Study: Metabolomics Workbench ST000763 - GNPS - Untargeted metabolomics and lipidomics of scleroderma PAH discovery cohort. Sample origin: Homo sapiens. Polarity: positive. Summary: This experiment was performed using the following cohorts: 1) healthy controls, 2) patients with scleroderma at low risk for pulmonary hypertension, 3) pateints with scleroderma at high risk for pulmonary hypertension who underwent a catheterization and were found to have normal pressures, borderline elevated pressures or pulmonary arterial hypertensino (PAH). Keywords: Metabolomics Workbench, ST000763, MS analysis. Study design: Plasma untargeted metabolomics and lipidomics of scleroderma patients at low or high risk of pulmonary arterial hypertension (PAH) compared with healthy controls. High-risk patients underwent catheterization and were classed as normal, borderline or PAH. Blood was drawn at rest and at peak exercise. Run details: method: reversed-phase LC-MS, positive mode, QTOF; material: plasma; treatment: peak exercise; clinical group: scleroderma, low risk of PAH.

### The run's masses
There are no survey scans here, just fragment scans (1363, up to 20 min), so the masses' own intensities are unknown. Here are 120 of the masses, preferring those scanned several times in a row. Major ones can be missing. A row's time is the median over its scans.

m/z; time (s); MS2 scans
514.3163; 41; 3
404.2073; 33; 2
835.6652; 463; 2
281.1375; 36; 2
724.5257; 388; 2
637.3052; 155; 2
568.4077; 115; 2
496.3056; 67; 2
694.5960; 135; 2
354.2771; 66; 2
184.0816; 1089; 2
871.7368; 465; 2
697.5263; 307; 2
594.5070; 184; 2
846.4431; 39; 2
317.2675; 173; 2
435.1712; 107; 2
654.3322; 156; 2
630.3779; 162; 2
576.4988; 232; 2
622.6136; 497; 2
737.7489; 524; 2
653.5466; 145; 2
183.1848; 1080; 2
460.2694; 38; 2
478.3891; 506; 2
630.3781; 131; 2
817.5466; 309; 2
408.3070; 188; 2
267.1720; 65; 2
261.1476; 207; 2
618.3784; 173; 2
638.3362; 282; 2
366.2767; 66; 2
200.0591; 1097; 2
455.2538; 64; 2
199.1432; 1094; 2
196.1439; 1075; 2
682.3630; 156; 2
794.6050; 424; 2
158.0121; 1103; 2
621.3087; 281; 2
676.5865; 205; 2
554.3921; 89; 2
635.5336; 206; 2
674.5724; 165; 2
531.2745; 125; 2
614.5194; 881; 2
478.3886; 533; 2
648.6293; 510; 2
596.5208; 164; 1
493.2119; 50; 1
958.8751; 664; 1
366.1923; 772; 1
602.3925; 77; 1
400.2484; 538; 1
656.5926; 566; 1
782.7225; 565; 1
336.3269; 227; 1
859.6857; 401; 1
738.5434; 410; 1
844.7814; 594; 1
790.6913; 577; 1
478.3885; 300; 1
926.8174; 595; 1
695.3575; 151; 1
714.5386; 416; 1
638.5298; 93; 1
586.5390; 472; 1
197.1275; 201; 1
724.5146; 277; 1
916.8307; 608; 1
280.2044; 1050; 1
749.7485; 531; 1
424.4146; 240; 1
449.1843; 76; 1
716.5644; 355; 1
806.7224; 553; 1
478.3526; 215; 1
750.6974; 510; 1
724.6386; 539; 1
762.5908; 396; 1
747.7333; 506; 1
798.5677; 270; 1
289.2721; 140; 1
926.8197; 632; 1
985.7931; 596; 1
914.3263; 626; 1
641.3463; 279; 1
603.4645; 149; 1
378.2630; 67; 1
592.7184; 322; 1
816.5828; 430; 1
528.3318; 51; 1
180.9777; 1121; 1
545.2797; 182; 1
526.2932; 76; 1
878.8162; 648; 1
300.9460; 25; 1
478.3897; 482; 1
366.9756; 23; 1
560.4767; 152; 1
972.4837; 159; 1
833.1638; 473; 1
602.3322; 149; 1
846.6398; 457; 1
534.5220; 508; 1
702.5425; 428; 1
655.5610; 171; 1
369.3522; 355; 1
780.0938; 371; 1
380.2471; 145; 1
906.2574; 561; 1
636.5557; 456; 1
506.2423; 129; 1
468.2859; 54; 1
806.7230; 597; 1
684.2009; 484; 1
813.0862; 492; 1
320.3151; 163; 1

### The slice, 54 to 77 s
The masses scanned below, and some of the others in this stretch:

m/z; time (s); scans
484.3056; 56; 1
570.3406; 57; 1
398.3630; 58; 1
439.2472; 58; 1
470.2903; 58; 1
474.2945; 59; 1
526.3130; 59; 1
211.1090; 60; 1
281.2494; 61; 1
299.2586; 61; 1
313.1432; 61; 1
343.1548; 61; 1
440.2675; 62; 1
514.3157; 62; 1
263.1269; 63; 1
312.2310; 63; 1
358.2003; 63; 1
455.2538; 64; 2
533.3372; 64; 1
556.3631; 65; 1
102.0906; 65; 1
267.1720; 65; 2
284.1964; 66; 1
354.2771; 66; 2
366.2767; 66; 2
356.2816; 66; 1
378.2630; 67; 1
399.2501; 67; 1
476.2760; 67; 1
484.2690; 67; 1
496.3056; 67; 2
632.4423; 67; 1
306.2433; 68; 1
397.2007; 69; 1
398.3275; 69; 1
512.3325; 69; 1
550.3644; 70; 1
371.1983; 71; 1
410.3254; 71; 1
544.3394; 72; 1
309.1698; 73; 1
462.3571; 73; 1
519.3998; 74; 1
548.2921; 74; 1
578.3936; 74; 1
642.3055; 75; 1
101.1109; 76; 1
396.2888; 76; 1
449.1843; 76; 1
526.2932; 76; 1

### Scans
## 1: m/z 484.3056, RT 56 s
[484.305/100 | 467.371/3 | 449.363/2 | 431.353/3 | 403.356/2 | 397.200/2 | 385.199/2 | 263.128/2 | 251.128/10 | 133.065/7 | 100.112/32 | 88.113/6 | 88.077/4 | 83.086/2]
Formula candidates: C29H42NO5+, score 0.53. If right, neutral C29H41NO5, [M+H]+. Assuming C29H42NO5+: assigned product ions: 397.200 C24H29O5+, 385.199 C23H29O5+, 263.128 C15H19O4+, 251.128 C14H19O4+, 133.065 C9H9O+, 100.112 C6H14N+, 83.086 C6H11+.

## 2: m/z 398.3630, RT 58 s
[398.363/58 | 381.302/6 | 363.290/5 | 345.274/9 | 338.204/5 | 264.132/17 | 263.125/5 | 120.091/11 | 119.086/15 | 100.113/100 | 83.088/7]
Tentative composition C24H48NO3+. A better scan would help confirm this.

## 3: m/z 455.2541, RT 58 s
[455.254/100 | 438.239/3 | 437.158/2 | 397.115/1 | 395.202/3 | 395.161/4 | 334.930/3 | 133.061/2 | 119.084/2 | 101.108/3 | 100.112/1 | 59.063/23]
Tentative composition C26H35N2O5+. This ion alone may not settle the call.

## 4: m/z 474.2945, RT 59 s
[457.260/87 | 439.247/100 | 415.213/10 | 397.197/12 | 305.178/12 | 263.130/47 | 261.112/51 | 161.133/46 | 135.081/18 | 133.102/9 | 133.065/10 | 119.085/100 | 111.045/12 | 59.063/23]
Fragments with one fitting formula: 161.133 C12H17+, 135.081 C9H11O+, 133.102 C10H13+, 119.085 C9H11+.

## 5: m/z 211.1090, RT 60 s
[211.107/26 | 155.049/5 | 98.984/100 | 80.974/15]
[M+H]+ of C8H19O4P; a weak lead is Di-n-butyl phosphate, CCCCOP(=O)(O)OCCCC or something close to it. (p = 0.62).
Fragment ions: 80.974 H2O3P+; 98.984 H4O4P+
Possible structures for C8H19O4P [M+H]+ (probability): Di-n-butyl phosphate, CCCCOP(=O)(O)OCCCC: 47%; bis(2-methylpropyl) hydrogen phosphate, CC(C)COP(=O)(O)OCC(C)C: 9%; something else: 44%

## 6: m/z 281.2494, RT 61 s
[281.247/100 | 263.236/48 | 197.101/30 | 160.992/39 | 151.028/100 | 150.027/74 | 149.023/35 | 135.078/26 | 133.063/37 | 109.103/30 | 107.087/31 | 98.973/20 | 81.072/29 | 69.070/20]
Fragments with one fitting formula: 69.070 C5H9+.

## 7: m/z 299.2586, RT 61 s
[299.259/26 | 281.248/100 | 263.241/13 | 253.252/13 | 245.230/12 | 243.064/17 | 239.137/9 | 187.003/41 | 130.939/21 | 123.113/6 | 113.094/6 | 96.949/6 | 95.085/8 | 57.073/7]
Tentative composition C18H35O3+. A better scan would help confirm this. (p = 0.88).
Fragment ions: 95.085 C7H11+; 253.252 C17H33O+ (CH2O2 lost); 281.248 C18H33O2+ (H2O lost); 299.259 C18H35O3+ precursor
Possible structures (probability): FA 18:1+1O, CCCCCCCCC1OC1CCCCCCCC(=O)O as [M+H]+: 18%; 10-Oxooctadecanoic acid, CCCCCCCCC(=O)CCCCCCCCC(=O)O as [M+H]+: 5%; 9,10-Dihydroxystearic acid, CCCCCCCCC(O)C(O)CCCCCCCC(=O)O as [M+H-H2O]+: 3%; something else: 74%

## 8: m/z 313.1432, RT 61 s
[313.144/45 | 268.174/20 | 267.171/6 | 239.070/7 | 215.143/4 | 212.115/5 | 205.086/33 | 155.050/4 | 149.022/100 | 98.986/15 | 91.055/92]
The ion is C19H21O4+. A better scan would help confirm this.

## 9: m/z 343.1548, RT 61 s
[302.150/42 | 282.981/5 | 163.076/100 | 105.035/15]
[M+H]+ of C20H22O5; best candidate, uncertain: Di(propylene glycol) dibenzoate, CC(COCC(C)OC(=O)c1ccccc1)OC(=O)c1ccccc1. (p = 0.68). Class: Benzene and substituted derivatives.
Fragment ions: 163.076 C10H11O2+; 302.150 C18H22O4+•
Possible structures for C20H22O5 [M+H]+ (probability): Di(propylene glycol) dibenzoate, CC(COCC(C)OC(=O)c1ccccc1)OC(=O)c1ccccc1: 68%; 2-(2-benzoyloxypropoxy)propyl benzoate, CC(COC(=O)c1ccccc1)OCC(C)OC(=O)c1ccccc1: 9%; 3-(3-benzoyloxypropoxy)propyl benzoate, O=C(OCCCOCCCOC(=O)c1ccccc1)c1ccccc1: 8%; 2-(1-benzoyloxypropan-2-yloxy)propyl benzoate, CC(COC(=O)c1ccccc1)OC(C)COC(=O)c1ccccc1: 8%; something else: 7%

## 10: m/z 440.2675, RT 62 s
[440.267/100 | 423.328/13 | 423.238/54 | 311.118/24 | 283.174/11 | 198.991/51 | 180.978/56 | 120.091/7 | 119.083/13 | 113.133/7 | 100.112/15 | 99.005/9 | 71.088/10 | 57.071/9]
The ion is C20H42NO7S+. A better scan would help confirm this.

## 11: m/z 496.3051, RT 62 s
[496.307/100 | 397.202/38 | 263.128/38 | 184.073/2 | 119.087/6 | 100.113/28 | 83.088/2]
Tentative composition C30H42NO5+. This ion alone may not settle the call. (p = 0.55).
Fragment ions: 119.087 C9H11+; 263.128 C15H19O4+; 397.202 C24H29O5+ (C6H13N lost); 496.307 C30H42NO5+ precursor

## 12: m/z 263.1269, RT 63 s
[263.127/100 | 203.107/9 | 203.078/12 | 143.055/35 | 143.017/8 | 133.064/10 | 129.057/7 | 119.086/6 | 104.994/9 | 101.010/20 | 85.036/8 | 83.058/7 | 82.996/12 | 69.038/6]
Tentative composition C15H19O4+. A better scan would help confirm this.

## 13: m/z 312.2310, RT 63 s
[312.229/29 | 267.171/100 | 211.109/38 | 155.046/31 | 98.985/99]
C14H35NO4P+; most likely C14H31O4P as [M+NH4]+. No structure assigned. (p = 0.71). Class: Organic phosphoric acids and derivatives.
Fragment ions: 98.985 H4O4P+; 211.109 C8H20O4P+; 267.171 C12H28O4P+ (C2H7N lost); 312.229 C14H35NO4P+ precursor
Possible structures for C14H31O4P [M+NH4]+ (probability): dibutyl hexyl phosphate, CCCCCCOP(=O)(OCCCC)OCCCC: 11%; butyl ethyl octyl phosphate, CCCCCCCCOP(=O)(OCC)OCCCC: 4%; something else: 85%

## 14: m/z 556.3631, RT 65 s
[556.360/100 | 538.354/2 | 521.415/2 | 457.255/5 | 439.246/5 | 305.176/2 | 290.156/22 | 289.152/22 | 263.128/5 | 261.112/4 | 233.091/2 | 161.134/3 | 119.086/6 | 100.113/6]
Precursor loses H2O to 538.354. Fragments with one fitting formula: 119.086 C9H11+, 100.113 C6H14N+.

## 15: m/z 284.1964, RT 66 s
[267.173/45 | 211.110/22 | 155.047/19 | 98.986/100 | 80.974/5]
The ion is C12H31NO4P+.

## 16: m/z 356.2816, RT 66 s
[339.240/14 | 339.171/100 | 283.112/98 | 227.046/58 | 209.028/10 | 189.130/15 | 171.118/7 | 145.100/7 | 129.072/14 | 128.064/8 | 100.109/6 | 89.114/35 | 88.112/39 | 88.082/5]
Fragments with one fitting formula: 88.112 C5H14N+.

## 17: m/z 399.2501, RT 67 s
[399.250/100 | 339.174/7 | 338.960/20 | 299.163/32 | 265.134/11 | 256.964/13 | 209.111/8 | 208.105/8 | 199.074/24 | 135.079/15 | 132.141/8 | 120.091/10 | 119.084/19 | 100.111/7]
[M+H]+ of C18H39O7P; best candidate, uncertain: Tri(butoxyethyl)phosphate, CCCCOCCOP(=O)(OCCOCCCC)OCCOCCCC.

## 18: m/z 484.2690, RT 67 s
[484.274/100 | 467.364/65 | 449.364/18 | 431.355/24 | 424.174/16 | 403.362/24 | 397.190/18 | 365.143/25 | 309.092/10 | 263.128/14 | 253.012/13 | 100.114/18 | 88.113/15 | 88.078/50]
Fragments with one fitting formula: 88.113 C5H14N+.

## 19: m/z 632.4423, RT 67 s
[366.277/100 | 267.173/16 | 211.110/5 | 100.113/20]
Formula candidates: C37H63NO5P+, score 0.14. Fragments with one fitting formula: 100.113 C6H14N+.

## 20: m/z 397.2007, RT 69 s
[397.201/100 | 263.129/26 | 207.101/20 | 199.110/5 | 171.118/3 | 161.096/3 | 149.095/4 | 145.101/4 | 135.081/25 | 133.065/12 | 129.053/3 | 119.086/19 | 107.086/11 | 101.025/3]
Tentative composition C24H29O5+. (p = 0.58).
Fragment ions: 107.086 C8H11+; 119.086 C9H11+; 133.065 C9H9O+; 135.081 C9H11O+; 145.101 C11H13+; 149.095 C10H13O+; 161.096 C11H13O+; 171.118 C13H15+; 207.101 C12H15O3+; 263.129 C15H19O4+; 397.201 C24H29O5+ precursor
Possible structures for C24H30O6 [M+H-H2O]+ (probability): Dimethyldibenzylidene sorbitol, Cc1ccc(C2OC3COC(c4ccc(C)c(C)c4)OC3C(C(O)CO)O2)cc1C: 10%; Cc1cc(C)cc(C2OC3COC(c4cc(C)cc(C)c4)OC3C(C(O)CO)O2)c1: 3%; something else: 87%

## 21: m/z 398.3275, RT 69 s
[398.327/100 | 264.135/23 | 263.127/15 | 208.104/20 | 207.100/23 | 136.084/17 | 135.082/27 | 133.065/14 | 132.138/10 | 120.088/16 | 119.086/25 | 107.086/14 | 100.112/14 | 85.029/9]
Tentative composition C23H44NO4+.

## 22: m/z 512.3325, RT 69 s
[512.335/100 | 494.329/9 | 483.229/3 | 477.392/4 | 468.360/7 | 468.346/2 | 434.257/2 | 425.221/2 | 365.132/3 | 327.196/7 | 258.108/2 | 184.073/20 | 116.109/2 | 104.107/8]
Tentative composition C24H51NO8P+. A better scan would help confirm this.

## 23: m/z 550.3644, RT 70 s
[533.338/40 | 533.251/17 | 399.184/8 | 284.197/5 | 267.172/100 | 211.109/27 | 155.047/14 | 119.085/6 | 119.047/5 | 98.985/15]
Tentative composition C24H58NO8P2+. This ion alone may not settle the call. (p = 0.83).
Fragment ions: 98.985 H4O4P+; 119.085 C9H11+; 155.047 C4H12O4P+; 211.109 C8H20O4P+; 267.172 C12H28O4P+; 284.197 C12H31NO4P+; 533.338 C24H55O8P2+ (NH3 lost)

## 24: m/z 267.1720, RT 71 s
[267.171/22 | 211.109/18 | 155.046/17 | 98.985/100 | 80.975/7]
[M+H]+ of C12H27O4P: Tributyl phosphate, CCCCOP(=O)(OCCCC)OCCCC. (p = 0.92). Class: Organic phosphoric acids and derivatives.
Fragment ions: 98.985 H4O4P+; 155.046 C4H12O4P+; 211.109 C8H20O4P+ (C4H8 lost); 267.171 C12H28O4P+ precursor
Possible structures for C12H27O4P [M+H]+ (probability): Tributyl phosphate, CCCCOP(=O)(OCCCC)OCCCC: 92%; something else: 8%

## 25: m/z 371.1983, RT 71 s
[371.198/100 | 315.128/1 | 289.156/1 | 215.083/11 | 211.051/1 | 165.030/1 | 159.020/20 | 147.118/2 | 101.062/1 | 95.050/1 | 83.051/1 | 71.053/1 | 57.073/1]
Likely metal adduct ion. (p = 0.51)

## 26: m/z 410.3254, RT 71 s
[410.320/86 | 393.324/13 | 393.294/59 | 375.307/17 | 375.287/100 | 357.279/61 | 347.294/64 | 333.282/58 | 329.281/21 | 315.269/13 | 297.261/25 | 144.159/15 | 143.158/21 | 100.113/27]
Precursor loses H2O + NH3 to 375.287. Fragments with one fitting formula: 100.113 C6H14N+.

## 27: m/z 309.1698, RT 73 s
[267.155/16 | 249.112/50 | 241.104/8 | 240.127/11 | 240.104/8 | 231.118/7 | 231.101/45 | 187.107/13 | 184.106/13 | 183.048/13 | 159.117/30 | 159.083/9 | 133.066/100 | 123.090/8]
Tentative composition C17H25O5+. A better scan would help confirm this.

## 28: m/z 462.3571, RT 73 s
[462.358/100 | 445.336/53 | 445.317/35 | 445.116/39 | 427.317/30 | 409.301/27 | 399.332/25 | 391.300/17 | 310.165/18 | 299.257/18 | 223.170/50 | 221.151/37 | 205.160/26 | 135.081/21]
Tentative composition C28H48NO4+.

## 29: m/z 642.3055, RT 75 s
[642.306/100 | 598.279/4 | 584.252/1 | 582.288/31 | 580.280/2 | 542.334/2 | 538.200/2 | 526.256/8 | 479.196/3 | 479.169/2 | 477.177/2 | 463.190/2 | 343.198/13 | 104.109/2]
Formula candidates: C30H48N3O10S+, score 0.15.

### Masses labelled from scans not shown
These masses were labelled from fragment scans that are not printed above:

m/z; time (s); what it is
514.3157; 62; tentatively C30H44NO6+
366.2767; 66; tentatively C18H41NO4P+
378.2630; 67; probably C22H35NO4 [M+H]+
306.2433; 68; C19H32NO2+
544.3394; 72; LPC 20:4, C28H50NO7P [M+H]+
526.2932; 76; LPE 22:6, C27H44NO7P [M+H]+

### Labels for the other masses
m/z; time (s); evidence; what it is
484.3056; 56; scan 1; unassigned
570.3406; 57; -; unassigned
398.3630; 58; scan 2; tentatively C24H48NO3+
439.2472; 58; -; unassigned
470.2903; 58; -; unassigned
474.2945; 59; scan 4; unassigned
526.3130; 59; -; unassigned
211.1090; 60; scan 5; tentatively Di-n-butyl phosphate or an isomer, C8H19O4P [M+H]+, usually a lab contaminant
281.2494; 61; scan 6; unassigned
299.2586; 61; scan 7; tentatively C18H35O3+
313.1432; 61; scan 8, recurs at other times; probably C19H21O4+ (perhaps background, or a peak's tail)
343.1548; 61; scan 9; tentatively Di(propylene glycol) dibenzoate, C20H22O5 [M+H]+, usually a lab contaminant
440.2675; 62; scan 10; probably C20H42NO7S+
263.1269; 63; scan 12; tentatively C15H19O4+
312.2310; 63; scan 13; probably C14H31O4P [M+NH4]+
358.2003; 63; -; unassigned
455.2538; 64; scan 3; tentatively C26H35N2O5+
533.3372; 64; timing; probably [2M+H]+ of the molecule that gives 267.1720 (Tributyl phosphate), usually a lab contaminant
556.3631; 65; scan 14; unassigned
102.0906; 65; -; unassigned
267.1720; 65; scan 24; Tributyl phosphate, C12H27O4P [M+H]+, usually a lab contaminant
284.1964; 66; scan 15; probably C12H31NO4P+
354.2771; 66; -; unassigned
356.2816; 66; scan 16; unassigned
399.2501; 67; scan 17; tentatively Tri(butoxyethyl)phosphate, C18H39O7P [M+H]+, usually a lab contaminant
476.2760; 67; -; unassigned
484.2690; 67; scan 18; unassigned
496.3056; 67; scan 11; tentatively C30H42NO5+
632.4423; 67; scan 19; unassigned
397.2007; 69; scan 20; tentatively C24H29O5+
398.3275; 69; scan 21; tentatively C23H44NO4+
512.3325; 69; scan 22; tentatively C24H51NO8P+
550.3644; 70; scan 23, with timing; probably [2M+NH4]+ of the molecule that gives 267.1720 (Tributyl phosphate), usually a lab contaminant
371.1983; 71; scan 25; probably a metal adduct ion
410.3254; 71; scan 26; unassigned
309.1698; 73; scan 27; tentatively C17H25O5+
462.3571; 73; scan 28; tentatively C28H48NO4+
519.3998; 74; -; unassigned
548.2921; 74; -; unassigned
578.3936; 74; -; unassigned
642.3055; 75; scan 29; unassigned
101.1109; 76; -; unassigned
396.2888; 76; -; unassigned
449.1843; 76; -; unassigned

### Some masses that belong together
- At 65 s, 3 masses probably come from one molecule, Tributyl phosphate (C12H27O4P), usually a lab contaminant: 267.1720 [M+H]+, 533.3372 [2M+H]+ and 550.3644 [2M+NH4]+.